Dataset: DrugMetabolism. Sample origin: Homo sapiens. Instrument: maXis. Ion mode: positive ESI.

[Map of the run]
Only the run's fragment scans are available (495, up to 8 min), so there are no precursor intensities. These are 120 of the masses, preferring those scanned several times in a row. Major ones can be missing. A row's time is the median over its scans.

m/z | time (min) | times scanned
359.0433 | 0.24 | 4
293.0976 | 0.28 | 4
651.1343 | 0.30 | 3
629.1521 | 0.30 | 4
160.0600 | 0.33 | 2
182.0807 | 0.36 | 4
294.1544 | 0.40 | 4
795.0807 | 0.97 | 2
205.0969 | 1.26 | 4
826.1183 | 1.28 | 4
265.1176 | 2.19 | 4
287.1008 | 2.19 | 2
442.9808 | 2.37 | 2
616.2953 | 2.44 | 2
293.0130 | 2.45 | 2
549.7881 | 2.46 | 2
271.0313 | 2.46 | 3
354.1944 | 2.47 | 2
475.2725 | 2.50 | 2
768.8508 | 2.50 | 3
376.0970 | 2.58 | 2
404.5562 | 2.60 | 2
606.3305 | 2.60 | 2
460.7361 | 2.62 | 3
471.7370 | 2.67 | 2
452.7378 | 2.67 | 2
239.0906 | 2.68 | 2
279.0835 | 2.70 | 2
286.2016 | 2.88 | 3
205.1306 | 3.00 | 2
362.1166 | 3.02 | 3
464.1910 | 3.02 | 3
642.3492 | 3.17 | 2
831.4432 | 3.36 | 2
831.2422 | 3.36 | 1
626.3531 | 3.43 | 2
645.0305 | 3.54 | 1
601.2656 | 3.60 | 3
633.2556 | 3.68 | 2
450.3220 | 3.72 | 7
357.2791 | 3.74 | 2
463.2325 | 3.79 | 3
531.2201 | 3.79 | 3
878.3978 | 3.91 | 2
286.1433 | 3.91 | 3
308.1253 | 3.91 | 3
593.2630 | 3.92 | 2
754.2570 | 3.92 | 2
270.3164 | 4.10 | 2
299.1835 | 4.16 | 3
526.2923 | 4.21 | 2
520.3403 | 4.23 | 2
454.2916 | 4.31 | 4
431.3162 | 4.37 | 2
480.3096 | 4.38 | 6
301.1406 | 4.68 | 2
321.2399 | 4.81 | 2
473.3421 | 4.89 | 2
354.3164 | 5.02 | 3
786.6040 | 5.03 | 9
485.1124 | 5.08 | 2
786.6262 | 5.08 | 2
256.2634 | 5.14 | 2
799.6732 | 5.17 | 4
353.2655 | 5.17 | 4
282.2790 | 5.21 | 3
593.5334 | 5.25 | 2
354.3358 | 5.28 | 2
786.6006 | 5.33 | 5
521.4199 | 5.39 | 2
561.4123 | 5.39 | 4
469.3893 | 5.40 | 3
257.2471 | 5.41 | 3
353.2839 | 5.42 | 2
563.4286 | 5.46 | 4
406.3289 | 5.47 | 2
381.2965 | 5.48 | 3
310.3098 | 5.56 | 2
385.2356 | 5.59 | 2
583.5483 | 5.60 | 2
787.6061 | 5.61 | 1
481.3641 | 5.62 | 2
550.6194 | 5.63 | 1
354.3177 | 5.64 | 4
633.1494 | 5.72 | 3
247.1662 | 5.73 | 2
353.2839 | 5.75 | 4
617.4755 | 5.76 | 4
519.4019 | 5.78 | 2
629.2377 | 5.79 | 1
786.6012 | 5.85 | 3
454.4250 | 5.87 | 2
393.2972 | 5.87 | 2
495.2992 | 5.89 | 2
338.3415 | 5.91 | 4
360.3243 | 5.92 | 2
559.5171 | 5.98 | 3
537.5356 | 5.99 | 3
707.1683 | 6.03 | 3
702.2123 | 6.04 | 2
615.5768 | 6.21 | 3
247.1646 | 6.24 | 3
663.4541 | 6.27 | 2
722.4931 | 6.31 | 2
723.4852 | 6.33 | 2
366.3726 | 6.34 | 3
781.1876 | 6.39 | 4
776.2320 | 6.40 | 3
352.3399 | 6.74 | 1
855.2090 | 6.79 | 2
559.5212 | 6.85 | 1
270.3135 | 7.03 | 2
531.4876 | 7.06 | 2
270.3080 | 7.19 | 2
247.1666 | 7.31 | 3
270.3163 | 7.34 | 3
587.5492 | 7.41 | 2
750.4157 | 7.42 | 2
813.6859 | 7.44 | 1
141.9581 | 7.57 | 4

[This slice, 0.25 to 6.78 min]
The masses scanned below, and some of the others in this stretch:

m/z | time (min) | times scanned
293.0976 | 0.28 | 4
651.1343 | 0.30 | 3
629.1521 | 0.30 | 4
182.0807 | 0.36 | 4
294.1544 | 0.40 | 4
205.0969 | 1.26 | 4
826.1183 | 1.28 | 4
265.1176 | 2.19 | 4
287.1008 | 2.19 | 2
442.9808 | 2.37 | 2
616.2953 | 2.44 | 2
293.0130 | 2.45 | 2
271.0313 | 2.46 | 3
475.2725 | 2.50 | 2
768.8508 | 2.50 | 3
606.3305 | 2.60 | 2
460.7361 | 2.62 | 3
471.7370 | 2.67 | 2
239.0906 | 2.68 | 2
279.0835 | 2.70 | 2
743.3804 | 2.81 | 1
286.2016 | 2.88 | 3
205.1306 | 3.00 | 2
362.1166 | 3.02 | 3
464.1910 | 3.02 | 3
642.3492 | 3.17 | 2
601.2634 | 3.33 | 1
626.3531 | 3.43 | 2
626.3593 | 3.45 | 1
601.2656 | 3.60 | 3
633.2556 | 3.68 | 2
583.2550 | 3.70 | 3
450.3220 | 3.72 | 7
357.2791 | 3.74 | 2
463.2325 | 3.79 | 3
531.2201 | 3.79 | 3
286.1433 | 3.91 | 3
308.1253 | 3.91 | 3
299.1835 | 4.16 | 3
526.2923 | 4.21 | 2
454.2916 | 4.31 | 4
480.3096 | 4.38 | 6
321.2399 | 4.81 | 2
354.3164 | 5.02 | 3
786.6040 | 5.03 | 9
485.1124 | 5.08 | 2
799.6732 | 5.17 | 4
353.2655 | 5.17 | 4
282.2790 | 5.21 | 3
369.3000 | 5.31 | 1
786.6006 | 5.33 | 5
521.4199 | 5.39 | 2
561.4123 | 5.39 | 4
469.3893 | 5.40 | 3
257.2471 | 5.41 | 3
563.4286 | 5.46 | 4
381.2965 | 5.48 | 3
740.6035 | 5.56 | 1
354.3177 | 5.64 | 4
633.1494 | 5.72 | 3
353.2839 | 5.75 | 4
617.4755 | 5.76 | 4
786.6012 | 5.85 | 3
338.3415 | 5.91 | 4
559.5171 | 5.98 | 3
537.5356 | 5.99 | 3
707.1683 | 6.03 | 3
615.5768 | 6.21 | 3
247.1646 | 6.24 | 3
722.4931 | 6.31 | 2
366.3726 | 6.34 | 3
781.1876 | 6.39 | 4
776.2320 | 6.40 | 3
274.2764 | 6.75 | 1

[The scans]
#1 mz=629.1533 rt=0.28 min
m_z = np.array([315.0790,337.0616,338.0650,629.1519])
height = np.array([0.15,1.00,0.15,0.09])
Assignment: Candidate ion formulas, none certain: C30H29O15+ 0.19.

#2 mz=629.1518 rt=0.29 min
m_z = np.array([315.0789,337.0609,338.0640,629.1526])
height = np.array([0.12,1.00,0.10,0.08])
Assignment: Candidate ion formulas, none certain: C30H29O15+ 0.24.

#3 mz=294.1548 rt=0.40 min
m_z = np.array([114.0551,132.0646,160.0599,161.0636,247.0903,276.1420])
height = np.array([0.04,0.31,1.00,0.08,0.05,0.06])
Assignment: Likely formula C12H23NO7 ([M+H]+, ion C12H24NO7+).
Peak formulas, by exact mass: 132.0646 C5H10NO3+ (C7H14O4 lost); 160.0599 C6H10NO4+ (C6H14O3 lost); 276.1420 C12H22NO6+ (H2O lost)

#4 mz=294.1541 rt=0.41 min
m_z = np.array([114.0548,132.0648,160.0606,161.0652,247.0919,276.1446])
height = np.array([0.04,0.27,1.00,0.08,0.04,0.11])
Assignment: Likely formula C12H23NO7 ([M+H]+, ion C12H24NO7+).
Peak formulas, by exact mass: 132.0648 C5H10NO3+ (C7H14O4 lost); 160.0606 C6H10NO4+ (C6H14O3 lost); 276.1446 C12H22NO6+ (H2O lost)

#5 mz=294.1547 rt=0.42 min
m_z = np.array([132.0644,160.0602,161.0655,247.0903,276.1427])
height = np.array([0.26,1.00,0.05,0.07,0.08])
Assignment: Likely formula C12H23NO7 ([M+H]+, ion C12H24NO7+).
Peak formulas, by exact mass: 132.0644 C5H10NO3+ (C7H14O4 lost); 160.0602 C6H10NO4+ (C6H14O3 lost); 276.1427 C12H22NO6+ (H2O lost)

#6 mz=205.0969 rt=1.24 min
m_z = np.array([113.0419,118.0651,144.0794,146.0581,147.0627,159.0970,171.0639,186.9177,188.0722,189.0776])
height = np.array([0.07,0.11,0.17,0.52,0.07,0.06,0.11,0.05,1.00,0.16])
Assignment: The ion is C11H13N2O2+. A better scan would help confirm this.

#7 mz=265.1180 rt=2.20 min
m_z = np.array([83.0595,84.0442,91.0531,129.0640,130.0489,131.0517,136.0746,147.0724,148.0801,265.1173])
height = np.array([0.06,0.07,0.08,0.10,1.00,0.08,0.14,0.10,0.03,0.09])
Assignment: C13H16N2O4, seen as [M+H]+. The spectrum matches Phenylacetylglutamine, NC(=O)CCC(NC(=O)Cc1ccccc1)C(=O)O (MSI level 2).
Peak formulas, by exact mass: 83.0595 C4H7N2+ (C9H10O4 lost); 84.0442 C4H6NO+ (C9H11NO3 lost); 91.0531 C7H7+ benzyl/tropylium; 129.0640 C5H9N2O2+ (C8H8O2 lost); 130.0489 C5H8NO3+ (C8H9NO lost); 136.0746 C8H10NO+ (C5H7NO3 lost); 265.1173 precursor

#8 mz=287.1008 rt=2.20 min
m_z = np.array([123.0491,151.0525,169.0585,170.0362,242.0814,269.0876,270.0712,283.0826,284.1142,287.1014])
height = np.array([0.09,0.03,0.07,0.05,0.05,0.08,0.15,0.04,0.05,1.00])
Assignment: Appears at about the same time as scan 7, and the two masses fit one molecule, C13H16N2O4, as [M+H]+ there and [M+Na]+ here. The ion is then C13H16N2NaO4+.
Peak formulas, by exact mass: 269.0876 C13H14N2NaO3+ (H2O lost); 270.0712 C13H13NNaO4+ (NH3 lost); 287.1014 precursor
Possible structures for C13H16N2O4 [M+Na]+ (probability): Phenylacetylglutamine, NC(=O)CCC(NC(=O)Cc1ccccc1)C(=O)O, p=0.14; none of these, p=0.86

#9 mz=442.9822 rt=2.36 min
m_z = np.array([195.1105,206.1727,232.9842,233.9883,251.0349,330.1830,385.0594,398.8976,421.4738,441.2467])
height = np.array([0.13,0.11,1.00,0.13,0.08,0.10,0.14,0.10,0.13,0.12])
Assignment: Likely inorganic or metal-containing ion. A better scan would help confirm this.

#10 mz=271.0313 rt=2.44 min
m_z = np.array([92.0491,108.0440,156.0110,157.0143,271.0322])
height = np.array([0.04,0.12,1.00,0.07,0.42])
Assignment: Neutral formula C9H10N4O2S2 ([M+H]+); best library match sulfamethizole, SMILES Cc1nnc(NS(=O)(=O)c2ccc(N)cc2)s1.
Peak formulas, by exact mass: 92.0491 C6H6N+ (C3H5N3O2S2 lost); 108.0440 C6H6NO+ (C3H5N3OS2 lost); 156.0110 C6H6NO2S+ (C3H5N3S lost); 271.0322 precursor

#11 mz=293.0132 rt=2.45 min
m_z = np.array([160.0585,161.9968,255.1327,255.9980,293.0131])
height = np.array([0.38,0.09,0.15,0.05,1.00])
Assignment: Comes out with scan 10, and the two masses fit one molecule, C9H10N4O2S2, as [M+H]+ there and [M+Na]+ here. [M+Na]+ of C9H10N4O2S2, probably sulfamethizole, Cc1nnc(NS(=O)(=O)c2ccc(N)cc2)s1. This ion alone may not settle the call.
Peak formulas, by exact mass: 161.9968 C6H5NNaOS+ (C3H5N3OS lost); 293.0131 precursor

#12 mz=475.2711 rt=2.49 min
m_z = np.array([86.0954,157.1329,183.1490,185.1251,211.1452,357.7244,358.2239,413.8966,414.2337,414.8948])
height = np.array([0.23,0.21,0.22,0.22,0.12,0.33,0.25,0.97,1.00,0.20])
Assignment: Fragments with one fitting formula: 86.0954 C5H12N+.

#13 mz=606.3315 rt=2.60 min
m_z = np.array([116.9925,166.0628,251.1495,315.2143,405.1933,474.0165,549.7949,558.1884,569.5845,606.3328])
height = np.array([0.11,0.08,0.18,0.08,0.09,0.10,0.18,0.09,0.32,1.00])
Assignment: Not annotated.

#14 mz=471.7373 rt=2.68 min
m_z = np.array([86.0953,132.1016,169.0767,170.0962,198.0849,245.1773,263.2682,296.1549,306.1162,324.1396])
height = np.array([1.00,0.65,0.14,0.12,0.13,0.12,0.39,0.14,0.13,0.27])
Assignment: Fragments with one fitting formula: 170.0962 C12H12N+, 86.0953 C5H12N+.

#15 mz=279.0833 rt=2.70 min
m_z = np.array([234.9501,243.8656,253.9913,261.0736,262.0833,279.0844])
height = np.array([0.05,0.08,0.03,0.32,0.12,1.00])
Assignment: Tentative composition C12H16NaO6+. A better scan would help confirm this.
Peak formulas, by exact mass: 261.0736 C12H14NaO5+ (H2O lost); 279.0844 precursor

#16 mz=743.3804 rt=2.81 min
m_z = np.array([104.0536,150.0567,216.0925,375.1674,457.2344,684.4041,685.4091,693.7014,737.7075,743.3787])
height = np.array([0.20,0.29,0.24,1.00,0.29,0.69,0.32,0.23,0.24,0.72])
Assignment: No confident match or formula.

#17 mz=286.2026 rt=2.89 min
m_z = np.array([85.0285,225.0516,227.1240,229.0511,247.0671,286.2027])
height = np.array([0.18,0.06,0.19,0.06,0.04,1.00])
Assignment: The ion is C15H28NO4+. A better scan would help confirm this.

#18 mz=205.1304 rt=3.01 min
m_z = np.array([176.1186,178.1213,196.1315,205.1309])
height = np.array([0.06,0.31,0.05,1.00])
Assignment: The ion is C10H18N2NaO+. A better scan would help confirm this.
Peak formulas, by exact mass: 178.1213 C9H17NNaO+ (HCN lost); 205.1309 precursor

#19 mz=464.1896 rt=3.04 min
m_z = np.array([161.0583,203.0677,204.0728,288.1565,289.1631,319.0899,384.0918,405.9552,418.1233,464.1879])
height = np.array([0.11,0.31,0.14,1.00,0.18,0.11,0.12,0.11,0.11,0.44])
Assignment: Likely formula C23H29NO9 ([M+H]+, ion C23H30NO9+). A better scan would help confirm this.
Peak formulas, by exact mass: 161.0583 C10H9O2+; 203.0677 C12H11O3+; 288.1565 C17H22NO3+ (C6H8O6 lost); 289.1631 C14H25O6+ (C9H5NO3 lost); 464.1879 precursor
Possible structures for C23H29NO9 [M+H]+ (probability): COc1cc(C=CC=CC(=O)N2CCCCC2)ccc1OC1OC(C(=O)O)C(O)C(O)C1O (in silico), p=0.18; none of these, p=0.82

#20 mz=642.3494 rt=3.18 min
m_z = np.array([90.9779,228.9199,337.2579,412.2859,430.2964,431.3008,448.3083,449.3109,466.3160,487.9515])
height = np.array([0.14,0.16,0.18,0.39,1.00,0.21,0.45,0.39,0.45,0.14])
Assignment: Tentative composition C32H52NO12+.
Peak formulas, by exact mass: 337.2579 C17H37O6+; 430.2964 C26H40NO4+; 448.3083 C26H42NO5+ (C6H10O7 lost); 449.3109 C23H45O8+ (C9H7NO4 lost); 466.3160 C26H44NO6+ (C6H8O6 lost)
Possible structures for C32H51NO12 [M+H]+ (probability): CC(CCC(=O)NCC(=O)O)C1CCC2C3C(O)CC4CC(OC5OC(C(=O)O)C(O)C(O)C5O)CCC4(C)C3CC(O)C12C, p=0.39; none of these, p=0.61

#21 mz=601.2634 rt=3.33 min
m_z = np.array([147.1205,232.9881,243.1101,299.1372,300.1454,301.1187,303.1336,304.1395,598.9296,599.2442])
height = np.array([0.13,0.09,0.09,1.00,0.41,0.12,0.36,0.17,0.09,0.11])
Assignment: Tentative composition C33H37N4O7+. A better scan would help confirm this.
Peak formulas, by exact mass: 299.1372 C17H19N2O3+

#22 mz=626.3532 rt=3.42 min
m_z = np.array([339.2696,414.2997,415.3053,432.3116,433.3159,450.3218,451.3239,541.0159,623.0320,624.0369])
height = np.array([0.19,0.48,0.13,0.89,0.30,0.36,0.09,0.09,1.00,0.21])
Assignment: Likely formula C32H51NO11 ([M+H]+, ion C32H52NO11+).
Peak formulas, by exact mass: 339.2696 C24H35O+; 414.2997 C26H40NO3+; 432.3116 C26H42NO4+ (C6H10O7 lost); 450.3218 C26H44NO5+ (C6H8O6 lost)
Possible structures for C32H51NO11 [M+H]+ (probability): Glycochenodeoxycholic acid 3-glucuronide, CC(CCC(=O)NCC(=O)O)C1CCC2C3C(O)CC4CC(OC5OC(C(=O)O)C(O)C(O)C5O)CCC4(C)C3CCC12C, p=0.24; CC(CCC(=O)NCC(=O)O)C1CCC2C3CCC4CC(OC5OC(C(=O)O)C(O)C(O)C5O)CCC4(C)C3CC(O)C12C (in silico), p=0.05; none of these, p=0.71

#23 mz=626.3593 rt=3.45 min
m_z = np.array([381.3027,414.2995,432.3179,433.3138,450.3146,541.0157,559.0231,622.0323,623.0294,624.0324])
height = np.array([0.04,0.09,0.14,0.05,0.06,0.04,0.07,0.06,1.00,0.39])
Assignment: Tentative composition C32H52NO11+. Some main peaks are unassigned, so the spectrum may be mixed.

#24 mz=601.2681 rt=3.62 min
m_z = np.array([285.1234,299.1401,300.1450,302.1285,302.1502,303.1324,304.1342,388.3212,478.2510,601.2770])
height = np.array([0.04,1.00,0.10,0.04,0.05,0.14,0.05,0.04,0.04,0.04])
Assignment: Likely formula C33H36N4O7 ([M+H]+, ion C33H37N4O7+).
Peak formulas, by exact mass: 303.1324 C16H19N2O4+; 478.2510 C31H32N3O2+ (C2H5NO5 lost)

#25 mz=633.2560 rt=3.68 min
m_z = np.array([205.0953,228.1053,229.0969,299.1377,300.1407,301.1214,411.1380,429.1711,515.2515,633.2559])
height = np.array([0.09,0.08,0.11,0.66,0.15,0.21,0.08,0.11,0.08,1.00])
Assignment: Tentative composition C33H37N4O9+. The call may need more than this one scan.
Peak formulas, by exact mass: 205.0953 C11H13N2O2+; 229.0969 C13H13N2O2+; 299.1377 C17H19N2O3+

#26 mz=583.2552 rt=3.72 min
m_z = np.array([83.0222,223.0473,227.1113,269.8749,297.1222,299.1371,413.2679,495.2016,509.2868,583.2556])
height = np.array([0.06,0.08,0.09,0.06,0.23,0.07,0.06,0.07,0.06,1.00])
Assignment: Tentative composition C33H35N4O6+.
Peak formulas, by exact mass: 83.0222 C3H3N2O+; 227.1113 C9H15N4O3+; 297.1222 C17H17N2O3+; 495.2016 C29H27N4O4+ (C4H8O2 lost); 583.2556 precursor

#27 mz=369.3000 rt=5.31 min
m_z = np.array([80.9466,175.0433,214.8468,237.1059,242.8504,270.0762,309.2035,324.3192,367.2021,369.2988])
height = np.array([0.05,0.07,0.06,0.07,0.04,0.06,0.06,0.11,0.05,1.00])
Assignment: The ion is C20H42NaO4+. This ion alone may not settle the call.

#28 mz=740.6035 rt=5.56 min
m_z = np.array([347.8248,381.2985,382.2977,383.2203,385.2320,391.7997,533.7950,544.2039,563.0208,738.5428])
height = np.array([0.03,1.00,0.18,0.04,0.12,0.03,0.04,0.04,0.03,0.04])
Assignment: Tentative composition C42H84NaO8+. What was isolated is the M+1 isotope of that ion.

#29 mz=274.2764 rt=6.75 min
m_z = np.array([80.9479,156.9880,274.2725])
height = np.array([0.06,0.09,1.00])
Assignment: Tentative composition C16H36NO2+. A better scan would help confirm this.

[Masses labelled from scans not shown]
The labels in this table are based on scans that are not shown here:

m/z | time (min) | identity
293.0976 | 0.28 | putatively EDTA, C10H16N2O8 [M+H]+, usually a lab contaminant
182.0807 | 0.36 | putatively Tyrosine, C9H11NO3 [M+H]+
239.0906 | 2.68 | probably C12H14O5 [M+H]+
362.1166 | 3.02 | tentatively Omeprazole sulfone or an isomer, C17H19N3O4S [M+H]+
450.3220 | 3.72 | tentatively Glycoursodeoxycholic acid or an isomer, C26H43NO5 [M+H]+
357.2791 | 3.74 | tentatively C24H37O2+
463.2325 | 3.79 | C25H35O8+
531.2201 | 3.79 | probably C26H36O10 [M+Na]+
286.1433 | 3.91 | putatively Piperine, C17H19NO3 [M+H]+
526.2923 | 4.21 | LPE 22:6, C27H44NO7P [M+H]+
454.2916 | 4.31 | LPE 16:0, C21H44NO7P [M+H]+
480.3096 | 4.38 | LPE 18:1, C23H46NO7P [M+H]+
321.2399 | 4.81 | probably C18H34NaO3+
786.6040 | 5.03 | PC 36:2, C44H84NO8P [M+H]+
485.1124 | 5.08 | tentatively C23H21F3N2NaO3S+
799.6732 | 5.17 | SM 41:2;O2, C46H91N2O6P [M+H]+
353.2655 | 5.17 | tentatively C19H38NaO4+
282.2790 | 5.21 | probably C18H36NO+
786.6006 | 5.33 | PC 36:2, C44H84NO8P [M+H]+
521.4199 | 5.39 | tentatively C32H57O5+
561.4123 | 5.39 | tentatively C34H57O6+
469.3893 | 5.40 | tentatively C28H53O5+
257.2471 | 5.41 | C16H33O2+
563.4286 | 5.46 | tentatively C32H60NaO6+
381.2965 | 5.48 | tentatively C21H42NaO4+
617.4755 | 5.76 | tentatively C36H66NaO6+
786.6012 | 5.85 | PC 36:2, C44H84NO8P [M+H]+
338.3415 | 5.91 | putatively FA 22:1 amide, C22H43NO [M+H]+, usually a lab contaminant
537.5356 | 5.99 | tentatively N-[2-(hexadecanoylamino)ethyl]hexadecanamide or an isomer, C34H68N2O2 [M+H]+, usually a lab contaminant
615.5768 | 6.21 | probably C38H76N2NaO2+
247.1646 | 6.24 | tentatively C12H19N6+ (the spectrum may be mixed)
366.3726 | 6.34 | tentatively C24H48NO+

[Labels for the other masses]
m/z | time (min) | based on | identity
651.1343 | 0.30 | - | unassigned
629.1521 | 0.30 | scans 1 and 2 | unassigned
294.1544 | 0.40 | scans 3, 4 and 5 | probably C12H23NO7 [M+H]+
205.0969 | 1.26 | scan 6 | probably C11H13N2O2+
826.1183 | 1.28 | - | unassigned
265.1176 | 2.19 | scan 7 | putatively Phenylacetylglutamine, C13H16N2O4 [M+H]+
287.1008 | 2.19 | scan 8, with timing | probably [M+Na]+ of the molecule that gives 265.1176 (putatively Phenylacetylglutamine)
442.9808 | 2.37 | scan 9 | probably an inorganic or metal-containing ion
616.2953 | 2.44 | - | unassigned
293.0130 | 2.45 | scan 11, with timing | probably [M+Na]+ of the molecule that gives 271.0313 (putatively sulfamethizole), often an added standard
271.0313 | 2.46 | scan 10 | putatively sulfamethizole, C9H10N4O2S2 [M+H]+, often an added standard
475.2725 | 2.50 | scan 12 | unassigned
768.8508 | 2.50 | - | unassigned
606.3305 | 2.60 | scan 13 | unassigned
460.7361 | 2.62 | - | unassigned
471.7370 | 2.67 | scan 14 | unassigned
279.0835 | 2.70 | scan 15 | tentatively C12H16NaO6+
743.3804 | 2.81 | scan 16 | unassigned
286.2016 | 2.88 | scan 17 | probably C15H28NO4+
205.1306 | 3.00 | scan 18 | probably C10H18N2NaO+
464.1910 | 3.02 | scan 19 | probably C23H29NO9 [M+H]+
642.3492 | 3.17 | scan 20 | tentatively C32H52NO12+
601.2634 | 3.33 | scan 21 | tentatively C33H37N4O7+
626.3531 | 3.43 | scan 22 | probably C32H51NO11 [M+H]+
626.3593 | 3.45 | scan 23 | tentatively C32H52NO11+ (the spectrum may be mixed)
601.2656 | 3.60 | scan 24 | probably C33H36N4O7 [M+H]+
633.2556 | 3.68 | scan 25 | tentatively C33H37N4O9+
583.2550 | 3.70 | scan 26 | tentatively C33H35N4O6+
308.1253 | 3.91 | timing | probably [M+Na]+ of the molecule that gives 286.1433 (putatively Piperine)
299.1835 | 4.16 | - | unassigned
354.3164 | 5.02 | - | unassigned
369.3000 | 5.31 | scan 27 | probably C20H42NaO4+
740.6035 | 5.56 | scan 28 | perhaps an isotope peak of C42H84NaO8+
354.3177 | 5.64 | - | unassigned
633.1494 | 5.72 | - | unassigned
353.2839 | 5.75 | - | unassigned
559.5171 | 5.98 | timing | probably [M+Na]+ of the molecule that gives 537.5356 (tentatively N-[2-(hexadecanoylamino)ethyl]hexadecanamide or an isomer), usually a lab contaminant
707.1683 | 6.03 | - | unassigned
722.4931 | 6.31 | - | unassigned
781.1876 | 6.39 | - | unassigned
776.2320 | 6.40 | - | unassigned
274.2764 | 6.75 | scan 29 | tentatively C16H36NO2+

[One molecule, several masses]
- At 2.19 min, 2 masses probably come from one molecule, putatively Phenylacetylglutamine (C13H16N2O4): 265.1176 [M+H]+ and 287.1008 [M+Na]+.
- At 2.46 min, 2 masses probably come from one molecule, putatively sulfamethizole (C9H10N4O2S2), often an added standard: 271.0313 [M+H]+ and 293.0130 [M+Na]+.
- At 3.91 min, 2 masses probably come from one molecule, putatively Piperine (C17H19NO3): 286.1433 [M+H]+ and 308.1253 [M+Na]+.
- At 5.99 min, 2 masses probably come from one molecule, tentatively N-[2-(hexadecanoylamino)ethyl]hexadecanamide or an isomer (C34H68N2O2), usually a lab contaminant: 537.5356 [M+H]+ and 559.5171 [M+Na]+.